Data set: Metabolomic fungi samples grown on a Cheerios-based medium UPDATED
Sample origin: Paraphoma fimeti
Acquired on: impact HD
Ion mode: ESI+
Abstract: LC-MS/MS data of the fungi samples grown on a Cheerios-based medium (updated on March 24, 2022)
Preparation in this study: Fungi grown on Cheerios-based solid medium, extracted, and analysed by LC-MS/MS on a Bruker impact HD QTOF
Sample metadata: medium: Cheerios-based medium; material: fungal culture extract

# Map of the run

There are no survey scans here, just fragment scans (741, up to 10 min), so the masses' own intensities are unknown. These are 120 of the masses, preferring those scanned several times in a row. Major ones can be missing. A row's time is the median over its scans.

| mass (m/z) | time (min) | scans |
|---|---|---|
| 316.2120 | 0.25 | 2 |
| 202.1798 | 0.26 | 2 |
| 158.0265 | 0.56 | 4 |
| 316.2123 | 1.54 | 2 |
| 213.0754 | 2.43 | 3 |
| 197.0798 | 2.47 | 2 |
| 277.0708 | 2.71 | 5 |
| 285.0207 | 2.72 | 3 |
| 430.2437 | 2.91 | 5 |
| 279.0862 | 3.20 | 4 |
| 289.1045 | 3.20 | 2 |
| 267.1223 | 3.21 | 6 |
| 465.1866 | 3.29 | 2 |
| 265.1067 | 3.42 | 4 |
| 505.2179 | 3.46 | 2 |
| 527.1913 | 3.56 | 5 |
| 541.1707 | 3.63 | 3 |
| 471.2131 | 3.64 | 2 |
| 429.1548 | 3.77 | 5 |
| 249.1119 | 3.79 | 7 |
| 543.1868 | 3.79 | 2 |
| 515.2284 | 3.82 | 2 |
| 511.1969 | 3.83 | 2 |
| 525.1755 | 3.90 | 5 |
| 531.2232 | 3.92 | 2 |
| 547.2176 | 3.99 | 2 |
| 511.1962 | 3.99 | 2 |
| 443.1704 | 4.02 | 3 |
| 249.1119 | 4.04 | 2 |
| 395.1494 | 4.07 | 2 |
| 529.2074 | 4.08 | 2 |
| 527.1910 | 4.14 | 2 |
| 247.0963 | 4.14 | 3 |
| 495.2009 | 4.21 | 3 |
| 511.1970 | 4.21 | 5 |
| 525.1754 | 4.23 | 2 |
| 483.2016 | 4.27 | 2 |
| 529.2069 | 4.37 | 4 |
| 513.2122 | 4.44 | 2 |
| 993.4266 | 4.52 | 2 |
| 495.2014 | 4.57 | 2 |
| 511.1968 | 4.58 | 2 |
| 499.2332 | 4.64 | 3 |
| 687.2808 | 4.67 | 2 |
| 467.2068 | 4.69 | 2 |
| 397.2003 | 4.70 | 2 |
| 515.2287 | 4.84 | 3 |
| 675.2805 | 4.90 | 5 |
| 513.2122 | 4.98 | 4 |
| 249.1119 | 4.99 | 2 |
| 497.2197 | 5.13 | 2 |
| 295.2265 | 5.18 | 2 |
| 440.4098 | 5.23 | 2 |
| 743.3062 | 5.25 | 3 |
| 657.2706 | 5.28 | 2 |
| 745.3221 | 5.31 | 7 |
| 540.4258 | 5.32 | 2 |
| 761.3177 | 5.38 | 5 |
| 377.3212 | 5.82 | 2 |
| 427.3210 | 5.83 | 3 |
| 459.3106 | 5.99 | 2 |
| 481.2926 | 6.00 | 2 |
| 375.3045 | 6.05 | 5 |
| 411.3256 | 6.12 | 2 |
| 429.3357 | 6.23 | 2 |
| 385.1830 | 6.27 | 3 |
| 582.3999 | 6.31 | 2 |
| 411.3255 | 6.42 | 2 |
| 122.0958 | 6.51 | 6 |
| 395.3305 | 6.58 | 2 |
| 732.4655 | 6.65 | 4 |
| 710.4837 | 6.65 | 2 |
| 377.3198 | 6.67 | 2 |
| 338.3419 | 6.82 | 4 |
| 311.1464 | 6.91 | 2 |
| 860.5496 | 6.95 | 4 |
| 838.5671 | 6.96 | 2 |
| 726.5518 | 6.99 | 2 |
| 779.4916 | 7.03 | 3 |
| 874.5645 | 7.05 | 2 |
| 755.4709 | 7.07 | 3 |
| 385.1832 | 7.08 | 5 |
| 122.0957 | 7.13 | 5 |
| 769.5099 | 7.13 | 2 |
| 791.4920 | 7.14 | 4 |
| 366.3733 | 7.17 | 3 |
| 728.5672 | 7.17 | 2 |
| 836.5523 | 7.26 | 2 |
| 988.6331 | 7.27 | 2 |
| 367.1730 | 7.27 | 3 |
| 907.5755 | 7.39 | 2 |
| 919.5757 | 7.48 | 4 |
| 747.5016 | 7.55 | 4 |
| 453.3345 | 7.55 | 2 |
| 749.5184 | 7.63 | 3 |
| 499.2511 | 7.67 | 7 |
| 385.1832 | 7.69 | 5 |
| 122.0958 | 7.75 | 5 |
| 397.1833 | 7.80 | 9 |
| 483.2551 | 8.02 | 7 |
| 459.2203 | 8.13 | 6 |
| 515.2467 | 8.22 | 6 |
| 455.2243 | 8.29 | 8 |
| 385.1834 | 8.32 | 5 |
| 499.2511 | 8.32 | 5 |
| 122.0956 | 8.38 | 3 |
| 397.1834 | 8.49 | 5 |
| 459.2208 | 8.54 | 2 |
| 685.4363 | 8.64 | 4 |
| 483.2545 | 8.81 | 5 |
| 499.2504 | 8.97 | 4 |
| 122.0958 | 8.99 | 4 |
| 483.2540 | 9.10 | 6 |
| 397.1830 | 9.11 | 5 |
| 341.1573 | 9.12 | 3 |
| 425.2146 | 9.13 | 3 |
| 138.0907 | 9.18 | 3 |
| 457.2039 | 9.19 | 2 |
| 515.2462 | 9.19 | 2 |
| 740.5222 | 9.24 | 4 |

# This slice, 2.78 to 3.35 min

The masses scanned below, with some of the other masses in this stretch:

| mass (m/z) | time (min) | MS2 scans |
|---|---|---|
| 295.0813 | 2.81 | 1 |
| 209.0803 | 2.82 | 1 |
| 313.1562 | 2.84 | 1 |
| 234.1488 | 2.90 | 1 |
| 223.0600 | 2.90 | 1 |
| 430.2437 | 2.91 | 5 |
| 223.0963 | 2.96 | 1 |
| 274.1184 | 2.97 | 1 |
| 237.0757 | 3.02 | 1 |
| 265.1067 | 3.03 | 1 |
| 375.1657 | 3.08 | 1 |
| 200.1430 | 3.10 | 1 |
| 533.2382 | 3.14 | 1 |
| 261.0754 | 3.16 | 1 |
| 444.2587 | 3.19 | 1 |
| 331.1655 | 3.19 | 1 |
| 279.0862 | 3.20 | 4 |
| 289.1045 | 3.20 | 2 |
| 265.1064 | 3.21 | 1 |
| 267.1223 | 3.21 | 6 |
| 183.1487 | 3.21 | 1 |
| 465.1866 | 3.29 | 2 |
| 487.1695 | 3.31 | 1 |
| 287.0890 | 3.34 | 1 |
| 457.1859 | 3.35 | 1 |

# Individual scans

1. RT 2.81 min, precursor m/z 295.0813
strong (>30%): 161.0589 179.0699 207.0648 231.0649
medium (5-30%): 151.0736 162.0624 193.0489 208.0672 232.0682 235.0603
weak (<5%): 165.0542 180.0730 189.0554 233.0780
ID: C14H15O7+; most likely C14H14O7 as [M+H]+. No structure assigned.
Fragment ions: 235.0603 = C12H11O5+ (loss of C2H4O2); 231.0649 = C13H11O4+ (loss of CH2O2 + H2O); 207.0648 = C11H11O4+ (loss of C3H4O3); 193.0489 = C10H9O4+ (loss of C4H6O3); 179.0699 = C10H11O3+ (loss of C4H4O4); 161.0589 = C10H9O2+ (loss of C4H6O5); 151.0736 = C9H11O2+ (loss of C5H4O5)

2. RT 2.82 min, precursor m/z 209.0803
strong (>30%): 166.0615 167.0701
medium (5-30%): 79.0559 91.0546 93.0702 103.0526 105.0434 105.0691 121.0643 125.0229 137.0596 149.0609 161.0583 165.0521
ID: C11H13O4+; most likely C11H12O4 as [M+H]+. No structure assigned.
Candidates for C11H12O4 [M+H]+, with the chance of each: CC(=O)CC=Cc1cc(O)c(C)c(=O)o1 (in silico): 0.13; Saturnispol H, Cc1c(O)cc(C=CC=CCO)oc1=O: 0.10; not listed: 0.77
Fragment ions: 167.0701 = C9H11O3+ (loss of C2H2O); 166.0615 = C9H10O3+•; 161.0583 = C10H9O2+ (loss of CH4O2); 125.0229 = C6H5O3+ (loss of C5H8O); 121.0643 = C8H9O+ (loss of C3H4O3); 105.0691 = C8H9+ (loss of C3H4O4); 93.0702 = C7H9+ (loss of C4H4O4); 91.0546 = C7H7+ (loss of C4H6O4)

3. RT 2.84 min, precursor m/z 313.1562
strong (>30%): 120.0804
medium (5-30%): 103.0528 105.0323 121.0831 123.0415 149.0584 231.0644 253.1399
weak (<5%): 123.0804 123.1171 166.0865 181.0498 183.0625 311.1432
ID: [M+H]+ of C18H20N2O3; a weak lead is Phe-Phe, NC(Cc1ccccc1)C(=O)NC(Cc1ccccc1)C(=O)O or something close to it. Likely class: Carboxylic acids and derivatives.
Fragment ions: 166.0865 = C9H12NO2+ (loss of C9H9NO); 149.0584 = C9H9O2+ (loss of C9H12N2O); 123.1171 = C9H15+ (loss of C9H6N2O3); 120.0804 = C8H10N+ (loss of C10H11NO3); 105.0323 = C7H5O+; 103.0528 = C8H7+

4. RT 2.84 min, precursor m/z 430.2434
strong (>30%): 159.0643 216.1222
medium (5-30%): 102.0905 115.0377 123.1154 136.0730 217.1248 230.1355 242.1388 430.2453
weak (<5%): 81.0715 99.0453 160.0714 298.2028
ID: Likely COC(=O)CCC(=O)OCCN1C(C)(C)CC(OC(=O)CCC(=O)OC)CC1(C)C (C21H35NO8, [M+H]+). Likely class: Carboxylic acids and derivatives.
Candidates for C21H35NO8 [M+H]+, with the chance of each: COC(=O)CCC(=O)OCCN1C(C)(C)CC(OC(=O)CCC(=O)OC)CC1(C)C: 0.77; not listed: 0.23
Fragment ions: 430.2453 = C21H36NO8+ precursor; 242.1388 = C12H20NO4+ (loss of C9H16O4); 216.1222 = C10H18NO4+; 159.0643 = C7H11O4+; 123.1154 = C9H15+; 115.0377 = C5H7O3+; 102.0905 = C5H12NO+

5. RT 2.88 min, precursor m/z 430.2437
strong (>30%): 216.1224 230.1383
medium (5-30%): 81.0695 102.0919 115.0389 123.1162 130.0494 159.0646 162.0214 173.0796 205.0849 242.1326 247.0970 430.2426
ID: C21H36NO8+; most likely C21H35NO8 as [M+H]+. No structure assigned. This scan alone may not settle the call.
Candidates for C21H35NO8 [M+H]+, with the chance of each: COC(=O)CCC(=O)OCCN1C(C)(C)CC(OC(=O)CCC(=O)OC)CC1(C)C: 0.35; not listed: 0.65
Fragment ions: 430.2426 = C21H36NO8+ precursor; 230.1383 = C11H20NO4+; 216.1224 = C10H18NO4+; 205.0849 = C12H13O3+; 173.0796 = C8H13O4+; 159.0646 = C7H11O4+; 130.0494 = C5H8NO3+; 123.1162 = C9H15+; 115.0389 = C5H7O3+; 102.0919 = C5H12NO+; 81.0695 = C6H9+

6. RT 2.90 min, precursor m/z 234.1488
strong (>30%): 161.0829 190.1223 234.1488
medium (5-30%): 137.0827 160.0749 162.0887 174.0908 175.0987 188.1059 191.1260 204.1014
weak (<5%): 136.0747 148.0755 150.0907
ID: The ion is C14H20NO2+.
Fragment ions: 234.1488 = C14H20NO2+ precursor; 204.1014 = C12H14NO2+ (loss of C2H6); 190.1223 = C12H16NO+ (loss of C2H4O); 188.1059 = C12H14NO+ (loss of C2H6O); 175.0987 = C11H13NO+•; 174.0908 = C11H12NO+ (loss of C3H8O); 161.0829 = C10H11NO+•; 160.0749 = C10H10NO+ (loss of C4H10O); 136.0747 = C8H10NO+ (loss of C6H10O)

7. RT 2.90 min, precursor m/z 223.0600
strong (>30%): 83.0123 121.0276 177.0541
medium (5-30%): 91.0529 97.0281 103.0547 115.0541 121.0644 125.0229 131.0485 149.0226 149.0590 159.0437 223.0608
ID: C11H11O5+; most likely C11H10O5 as [M+H]+. No structure assigned.
Fragment ions: 223.0608 = C11H11O5+ precursor; 177.0541 = C10H9O3+ (loss of CH2O2); 159.0437 = C10H7O2+ (loss of CH2O2 + H2O); 149.0590 = C9H9O2+ (loss of C2H2O3); 149.0226 = C8H5O3+ (loss of C3H6O2); 131.0485 = C9H7O+ (loss of C2H4O4); 125.0229 = C6H5O3+ (loss of C5H6O2); 121.0644 = C8H9O+ (loss of C3H2O4); 121.0276 = C7H5O2+ (loss of C4H6O3); 115.0541 = C9H7+ (loss of C2H4O5); 103.0547 = C8H7+ (loss of C3H4O5); 97.0281 = C5H5O2+ (loss of C6H6O3); 91.0529 = C7H7+ (loss of C4H4O5); 83.0123 = C4H3O2+ (loss of C7H8O3)

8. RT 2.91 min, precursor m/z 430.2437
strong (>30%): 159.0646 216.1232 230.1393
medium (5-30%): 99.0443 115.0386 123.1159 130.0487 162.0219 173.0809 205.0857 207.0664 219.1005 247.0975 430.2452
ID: C21H36NO8+; most likely C21H35NO8 as [M+H]+. No structure assigned. This scan alone may not settle the call.
Candidates for C21H35NO8 [M+H]+, with the chance of each: COC(=O)CCC(=O)OCCN1C(C)(C)CC(OC(=O)CCC(=O)OC)CC1(C)C: 0.35; not listed: 0.65
Fragment ions: 430.2452 = C21H36NO8+ precursor; 230.1393 = C11H20NO4+; 219.1005 = C13H15O3+; 216.1232 = C10H18NO4+; 205.0857 = C12H13O3+; 173.0809 = C8H13O4+; 159.0646 = C7H11O4+; 130.0487 = C5H8NO3+; 123.1159 = C9H15+; 115.0386 = C5H7O3+; 99.0443 = C5H7O2+

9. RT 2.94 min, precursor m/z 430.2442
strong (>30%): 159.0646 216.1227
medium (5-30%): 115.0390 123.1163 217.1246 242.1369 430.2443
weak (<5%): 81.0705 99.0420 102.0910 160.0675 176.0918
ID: Likely COC(=O)CCC(=O)OCCN1C(C)(C)CC(OC(=O)CCC(=O)OC)CC1(C)C (C21H35NO8, [M+H]+). Likely class: Carboxylic acids and derivatives.
Candidates for C21H35NO8 [M+H]+, with the chance of each: COC(=O)CCC(=O)OCCN1C(C)(C)CC(OC(=O)CCC(=O)OC)CC1(C)C: 0.78; not listed: 0.22
Fragment ions: 430.2443 = C21H36NO8+ precursor; 242.1369 = C12H20NO4+ (loss of C9H16O4); 216.1227 = C10H18NO4+; 159.0646 = C7H11O4+; 123.1163 = C9H15+; 115.0390 = C5H7O3+; 102.0910 = C5H12NO+

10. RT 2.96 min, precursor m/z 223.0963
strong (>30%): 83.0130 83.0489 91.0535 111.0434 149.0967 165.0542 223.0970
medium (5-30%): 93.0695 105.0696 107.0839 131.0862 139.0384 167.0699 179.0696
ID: C12H15O4+; most likely C12H14O4 as [M+H]+. No structure assigned.
Candidates for C12H14O4 [M+H]+, with the chance of each: Cc1c(C=CC2OC2C)oc(=O)c(C)c1O (in silico): 0.13; not listed: 0.87
Fragment ions: 223.0970 = C12H15O4+ precursor; 179.0696 = C10H11O3+ (loss of C2H4O); 167.0699 = C9H11O3+ (loss of C3H4O); 165.0542 = C9H9O3+ (loss of C3H6O); 149.0967 = C10H13O+ (loss of C2H2O3); 139.0384 = C7H7O3+ (loss of C5H8O); 131.0862 = C10H11+ (loss of C2H4O4); 111.0434 = C6H7O2+ (loss of C6H8O2); 107.0839 = C8H11+ (loss of C4H4O4); 105.0696 = C8H9+ (loss of C4H6O4); 93.0695 = C7H9+ (loss of C5H6O4); 91.0535 = C7H7+ (loss of C5H8O4); 83.0489 = C5H7O+ (loss of C7H8O3); 83.0130 = C4H3O2+ (loss of C8H12O2)

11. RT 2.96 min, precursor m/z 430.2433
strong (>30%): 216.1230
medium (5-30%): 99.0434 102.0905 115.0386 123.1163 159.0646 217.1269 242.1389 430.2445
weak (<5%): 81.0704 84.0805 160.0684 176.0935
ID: Likely COC(=O)CCC(=O)OCCN1C(C)(C)CC(OC(=O)CCC(=O)OC)CC1(C)C (C21H35NO8, [M+H]+). Likely class: Carboxylic acids and derivatives.
Candidates for C21H35NO8 [M+H]+, with the chance of each: COC(=O)CCC(=O)OCCN1C(C)(C)CC(OC(=O)CCC(=O)OC)CC1(C)C: 0.78; not listed: 0.22
Fragment ions: 430.2445 = C21H36NO8+ precursor; 242.1389 = C12H20NO4+ (loss of C9H16O4); 216.1230 = C10H18NO4+; 159.0646 = C7H11O4+; 123.1163 = C9H15+; 115.0386 = C5H7O3+; 102.0905 = C5H12NO+; 99.0434 = C5H7O2+

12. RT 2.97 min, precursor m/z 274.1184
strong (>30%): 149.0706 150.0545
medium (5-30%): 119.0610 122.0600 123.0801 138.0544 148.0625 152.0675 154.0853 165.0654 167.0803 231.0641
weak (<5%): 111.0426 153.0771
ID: C14H16N3O3+; most likely C14H15N3O3 as [M+H]+. No structure assigned.
Fragment ions: 231.0641 = C11H9N3O3+•; 167.0803 = C8H11N2O2+ (loss of C6H5NO); 165.0654 = C8H9N2O2+ (loss of C6H7NO); 154.0853 = C8H12NO2+ (loss of C6H4N2O); 150.0545 = C8H8NO2+ (loss of C6H8N2O); 149.0706 = C8H9N2O+ (loss of C6H7NO2); 138.0544 = C7H8NO2+ (loss of C7H8N2O); 122.0600 = C7H8NO+ (loss of C7H8N2O2); 119.0610 = C7H7N2+ (loss of C7H9NO3)

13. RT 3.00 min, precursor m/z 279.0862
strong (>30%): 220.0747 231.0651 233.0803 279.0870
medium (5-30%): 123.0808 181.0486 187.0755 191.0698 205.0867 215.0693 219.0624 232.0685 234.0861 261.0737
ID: C14H15O6+; most likely C14H14O6 as [M+H]+. No structure assigned.
Fragment ions: 279.0870 = C14H15O6+ precursor; 261.0737 = C14H13O5+ (loss of H2O); 233.0803 = C13H13O4+ (loss of CH2O2); 231.0651 = C13H11O4+ (loss of CH4O2); 215.0693 = C13H11O3+ (loss of CH2O2 + H2O); 205.0867 = C12H13O3+ (loss of C2H2O3); 191.0698 = C11H11O3+ (loss of C3H4O3); 187.0755 = C12H11O2+ (loss of C2H4O4); 181.0486 = C9H9O4+ (loss of C5H6O2)

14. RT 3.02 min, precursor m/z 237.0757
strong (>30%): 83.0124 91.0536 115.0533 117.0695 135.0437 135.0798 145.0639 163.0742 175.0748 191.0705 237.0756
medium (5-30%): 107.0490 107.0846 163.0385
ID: C12H13O5+; most likely C12H12O5 as [M+H]+. No structure assigned.
Fragment ions: 237.0756 = C12H13O5+ precursor; 191.0705 = C11H11O3+ (loss of CH2O2); 175.0748 = C11H11O2+ (loss of CH2O3); 163.0742 = C10H11O2+ (loss of C2H2O3); 163.0385 = C9H7O3+ (loss of C3H6O2); 145.0639 = C10H9O+ (loss of C2H4O4); 135.0798 = C9H11O+ (loss of C3H2O4); 135.0437 = C8H7O2+ (loss of C4H6O3); 117.0695 = C9H9+ (loss of C3H4O5); 115.0533 = C9H7+ (loss of C3H6O5); 107.0846 = C8H11+ (loss of C4H2O5); 107.0490 = C7H7O+ (loss of C5H6O4); 91.0536 = C7H7+ (loss of C5H6O5); 83.0124 = C4H3O2+ (loss of C8H10O3)

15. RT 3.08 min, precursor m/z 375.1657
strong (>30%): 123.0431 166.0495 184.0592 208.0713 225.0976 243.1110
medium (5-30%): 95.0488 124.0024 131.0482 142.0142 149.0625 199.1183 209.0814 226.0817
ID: By mass alone: 142.0142 C5H4NO4+. Candidate ion formulas, none certain: C18H23N4O5+ 0.19. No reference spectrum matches.

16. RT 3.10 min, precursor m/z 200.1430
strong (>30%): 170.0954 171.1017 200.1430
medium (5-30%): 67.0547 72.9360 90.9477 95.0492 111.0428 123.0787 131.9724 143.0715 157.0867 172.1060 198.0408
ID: C14H18N+; most likely C14H17N as [M+H]+. No structure assigned.

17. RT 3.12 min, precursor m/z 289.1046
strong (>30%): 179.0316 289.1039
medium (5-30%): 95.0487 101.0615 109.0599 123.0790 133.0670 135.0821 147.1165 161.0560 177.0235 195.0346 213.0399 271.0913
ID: Ion formula probably C14H18NaO5+.
Fragment ions: 289.1039 = C14H18NaO5+ precursor; 271.0913 = C14H16NaO4+ (loss of H2O); 179.0316 = C7H8NaO4+ (loss of C7H10O); 161.0560 = C8H10NaO2+ (loss of C6H8O3); 147.1165 = C11H15+ (loss of C3H3NaO5); 95.0487 = C6H7O+ (loss of C8H11NaO4)

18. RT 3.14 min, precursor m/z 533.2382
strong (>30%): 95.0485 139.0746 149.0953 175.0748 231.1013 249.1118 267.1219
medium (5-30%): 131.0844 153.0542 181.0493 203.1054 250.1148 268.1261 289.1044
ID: The ion is C28H37O10+.
Fragment ions: 289.1044 = C16H17O5+; 267.1219 = C14H19O5+; 249.1118 = C14H17O4+; 231.1013 = C14H15O3+; 203.1054 = C13H15O2+; 181.0493 = C9H9O4+; 175.0748 = C11H11O2+; 153.0542 = C8H9O3+; 149.0953 = C10H13O+; 139.0746 = C8H11O2+; 131.0844 = C10H11+; 95.0485 = C6H7O+

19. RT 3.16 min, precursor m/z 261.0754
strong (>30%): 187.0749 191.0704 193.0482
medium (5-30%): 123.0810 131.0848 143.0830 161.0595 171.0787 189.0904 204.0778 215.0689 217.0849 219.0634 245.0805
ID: Appears at about the same time as scan 13, and the two masses fit one molecule, C14H14O6, as [M+H]+ there and [M+H-H2O]+ here. So this ion is probably C14H13O5+.
Fragment ions: 219.0634 = C12H11O4+ (loss of C2H2O); 217.0849 = C13H13O3+ (loss of CO2); 215.0689 = C13H11O3+ (loss of CH2O2); 204.0778 = C12H12O3+•; 193.0482 = C10H9O4+ (loss of C4H4O); 191.0704 = C11H11O3+ (loss of C3H2O2); 189.0904 = C12H13O2+ (loss of C2O3); 187.0749 = C12H11O2+ (loss of C2H2O3); 171.0787 = C12H11O+ (loss of C2H2O4); 161.0595 = C10H9O2+ (loss of C4H4O3); 131.0848 = C10H11+ (loss of C4H2O5)

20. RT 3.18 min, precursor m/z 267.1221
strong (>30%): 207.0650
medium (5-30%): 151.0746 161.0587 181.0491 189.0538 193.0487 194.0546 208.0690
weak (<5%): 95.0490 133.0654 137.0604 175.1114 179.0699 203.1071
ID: Ion formula probably C14H19O5+. This ion alone may not settle the call.
Fragment ions: 207.0650 = C11H11O4+ (loss of C3H8O); 203.1071 = C13H15O2+ (loss of CH2O2 + H2O); 193.0487 = C10H9O4+ (loss of C4H10O); 189.0538 = C11H9O3+; 181.0491 = C9H9O4+ (loss of C5H10O); 179.0699 = C10H11O3+ (loss of C4H8O2); 175.1114 = C12H15O+ (loss of C2H4O4); 161.0587 = C10H9O2+ (loss of C4H10O3); 151.0746 = C9H11O2+ (loss of C5H8O3); 133.0654 = C9H9O+ (loss of C5H10O4); 95.0490 = C6H7O+ (loss of C8H12O4)

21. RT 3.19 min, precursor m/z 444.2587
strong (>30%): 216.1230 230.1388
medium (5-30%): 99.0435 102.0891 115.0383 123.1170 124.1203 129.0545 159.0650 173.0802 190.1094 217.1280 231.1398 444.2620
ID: Ion formula probably C22H38NO8+.
Candidates for C22H37NO8 [M+H]+, with the chance of each: CCOC(=O)CCC(=O)OCCN1C(C)(C)CC(OC(=O)CCC(=O)OC)CC1(C)C (in silico): 0.12; not listed: 0.88
Fragment ions: 444.2620 = C22H38NO8+ precursor; 230.1388 = C11H20NO4+; 216.1230 = C10H18NO4+; 173.0802 = C8H13O4+; 159.0650 = C7H11O4+; 129.0545 = C6H9O3+; 123.1170 = C9H15+; 115.0383 = C5H7O3+; 99.0435 = C5H7O2+

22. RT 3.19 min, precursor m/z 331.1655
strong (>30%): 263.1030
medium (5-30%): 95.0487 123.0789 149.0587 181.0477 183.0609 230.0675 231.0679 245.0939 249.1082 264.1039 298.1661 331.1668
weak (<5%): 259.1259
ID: Ion formula probably C18H23N2O4+.
Fragment ions: 331.1668 = C18H23N2O4+ precursor; 263.1030 = C13H15N2O4+ (loss of C5H8); 230.0675 = C12H10N2O3+•; 181.0477 = C9H9O4+ (loss of C9H14N2); 149.0587 = C9H9O2+ (loss of C9H14N2O2); 95.0487 = C6H7O+

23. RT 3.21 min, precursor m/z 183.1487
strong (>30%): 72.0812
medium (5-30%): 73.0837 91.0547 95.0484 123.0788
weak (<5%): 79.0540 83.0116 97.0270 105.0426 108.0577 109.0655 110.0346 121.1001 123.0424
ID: The ion is C10H19N2O+.
Fragment ions: 95.0484 = C6H7O+ (loss of C4H12N2); 91.0547 = C7H7+; 79.0540 = C6H7+ (loss of C4H12N2O); 72.0812 = C4H10N+ (loss of C6H9NO)

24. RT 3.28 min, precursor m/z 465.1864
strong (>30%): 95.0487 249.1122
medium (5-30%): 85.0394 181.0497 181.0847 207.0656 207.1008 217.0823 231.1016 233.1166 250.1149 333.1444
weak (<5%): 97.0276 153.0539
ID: By mass alone: 85.0394 C3H5N2O+. Candidate ion formulas, none certain: C22H29N2O9+ 0.13. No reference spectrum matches.

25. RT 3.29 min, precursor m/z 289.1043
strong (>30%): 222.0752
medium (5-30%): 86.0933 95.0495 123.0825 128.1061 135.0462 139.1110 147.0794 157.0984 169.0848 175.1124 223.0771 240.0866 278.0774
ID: Ion formula probably C14H18NaO5+. This scan alone may not settle the call. Much of the strong signal is not assigned to this ion.

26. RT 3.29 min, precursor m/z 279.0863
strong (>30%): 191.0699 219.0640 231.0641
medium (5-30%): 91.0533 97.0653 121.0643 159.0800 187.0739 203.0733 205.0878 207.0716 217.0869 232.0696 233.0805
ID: C14H15O6+; most likely C14H14O6 as [M+H]+. No structure assigned.
Fragment ions: 233.0805 = C13H13O4+ (loss of CH2O2); 231.0641 = C13H11O4+ (loss of CH4O2); 219.0640 = C12H11O4+ (loss of C2H4O2); 191.0699 = C11H11O3+ (loss of C3H4O3); 187.0739 = C12H11O2+ (loss of C2H4O4); 159.0800 = C11H11O+ (loss of C3H4O5); 121.0643 = C8H9O+ (loss of C6H6O5); 97.0653 = C6H9O+ (loss of C8H6O5); 91.0533 = C7H7+ (loss of C7H8O6)

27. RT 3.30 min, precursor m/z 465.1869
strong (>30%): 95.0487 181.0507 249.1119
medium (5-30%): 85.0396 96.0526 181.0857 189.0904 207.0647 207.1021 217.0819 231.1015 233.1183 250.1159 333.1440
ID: By mass alone: 85.0396 C3H5N2O+. Candidate ion formulas, none certain: C22H29N2O9+ 0.16. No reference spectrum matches.

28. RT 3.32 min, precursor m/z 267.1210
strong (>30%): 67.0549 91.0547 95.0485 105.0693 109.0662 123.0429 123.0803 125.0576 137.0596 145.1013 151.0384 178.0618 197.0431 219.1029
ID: Ion formula probably C14H19O5+. This scan alone may not settle the call.
Fragment ions: 197.0431 = C9H9O5+ (loss of C5H10); 178.0618 = C10H10O3+•; 151.0384 = C8H7O3+ (loss of C6H12O2); 145.1013 = C11H13+ (loss of C3H6O5); 105.0693 = C8H9+ (loss of C6H10O5); 95.0485 = C6H7O+ (loss of C8H12O4); 91.0547 = C7H7+ (loss of C7H12O5); 67.0549 = C5H7+

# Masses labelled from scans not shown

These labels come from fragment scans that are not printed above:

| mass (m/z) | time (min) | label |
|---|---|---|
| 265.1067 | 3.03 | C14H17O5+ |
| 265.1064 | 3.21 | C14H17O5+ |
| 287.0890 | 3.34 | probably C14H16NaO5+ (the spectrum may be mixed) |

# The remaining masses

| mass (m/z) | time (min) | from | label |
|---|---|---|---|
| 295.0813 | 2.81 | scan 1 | probably C14H14O7 [M+H]+ |
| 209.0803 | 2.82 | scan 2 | probably C11H12O4 [M+H]+ |
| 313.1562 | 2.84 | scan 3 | tentatively Phe-Phe or an isomer, C18H20N2O3 [M+H]+ |
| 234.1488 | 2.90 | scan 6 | C14H20NO2+ |
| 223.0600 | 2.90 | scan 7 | probably C11H10O5 [M+H]+ |
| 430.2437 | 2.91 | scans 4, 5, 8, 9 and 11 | likely COC(=O)CCC(=O)OCCN1C(C)(C)CC(OC(=O)CCC(=O)OC)CC1(C)C, C21H35NO8 [M+H]+, usually a lab contaminant |
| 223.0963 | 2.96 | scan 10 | probably C12H14O4 [M+H]+ |
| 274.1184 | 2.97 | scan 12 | probably C14H15N3O3 [M+H]+ |
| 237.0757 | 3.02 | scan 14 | probably C12H12O5 [M+H]+ |
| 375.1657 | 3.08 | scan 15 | unknown |
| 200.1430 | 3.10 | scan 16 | probably C14H17N [M+H]+ |
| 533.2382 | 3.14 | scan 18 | C28H37O10+ |
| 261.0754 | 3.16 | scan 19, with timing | probably [M+H-H2O]+ of the molecule that gives 279.0862 (C14H14O6) |
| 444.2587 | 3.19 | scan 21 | tentatively C22H38NO8+ |
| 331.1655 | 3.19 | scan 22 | tentatively C18H23N2O4+ |
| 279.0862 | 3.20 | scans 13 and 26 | probably C14H14O6 [M+H]+ |
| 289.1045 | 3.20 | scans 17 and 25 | tentatively C14H18NaO5+ |
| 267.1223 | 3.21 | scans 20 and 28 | tentatively C14H19O5+ |
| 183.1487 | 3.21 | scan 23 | C10H19N2O+ |
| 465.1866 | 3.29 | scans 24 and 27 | unknown |
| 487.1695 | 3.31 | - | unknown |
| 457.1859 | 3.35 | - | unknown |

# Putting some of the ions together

- At 3.20 min, 2 masses probably come from one molecule, C14H14O6: 279.0862 [M+H]+ and 261.0754 [M+H-H2O]+.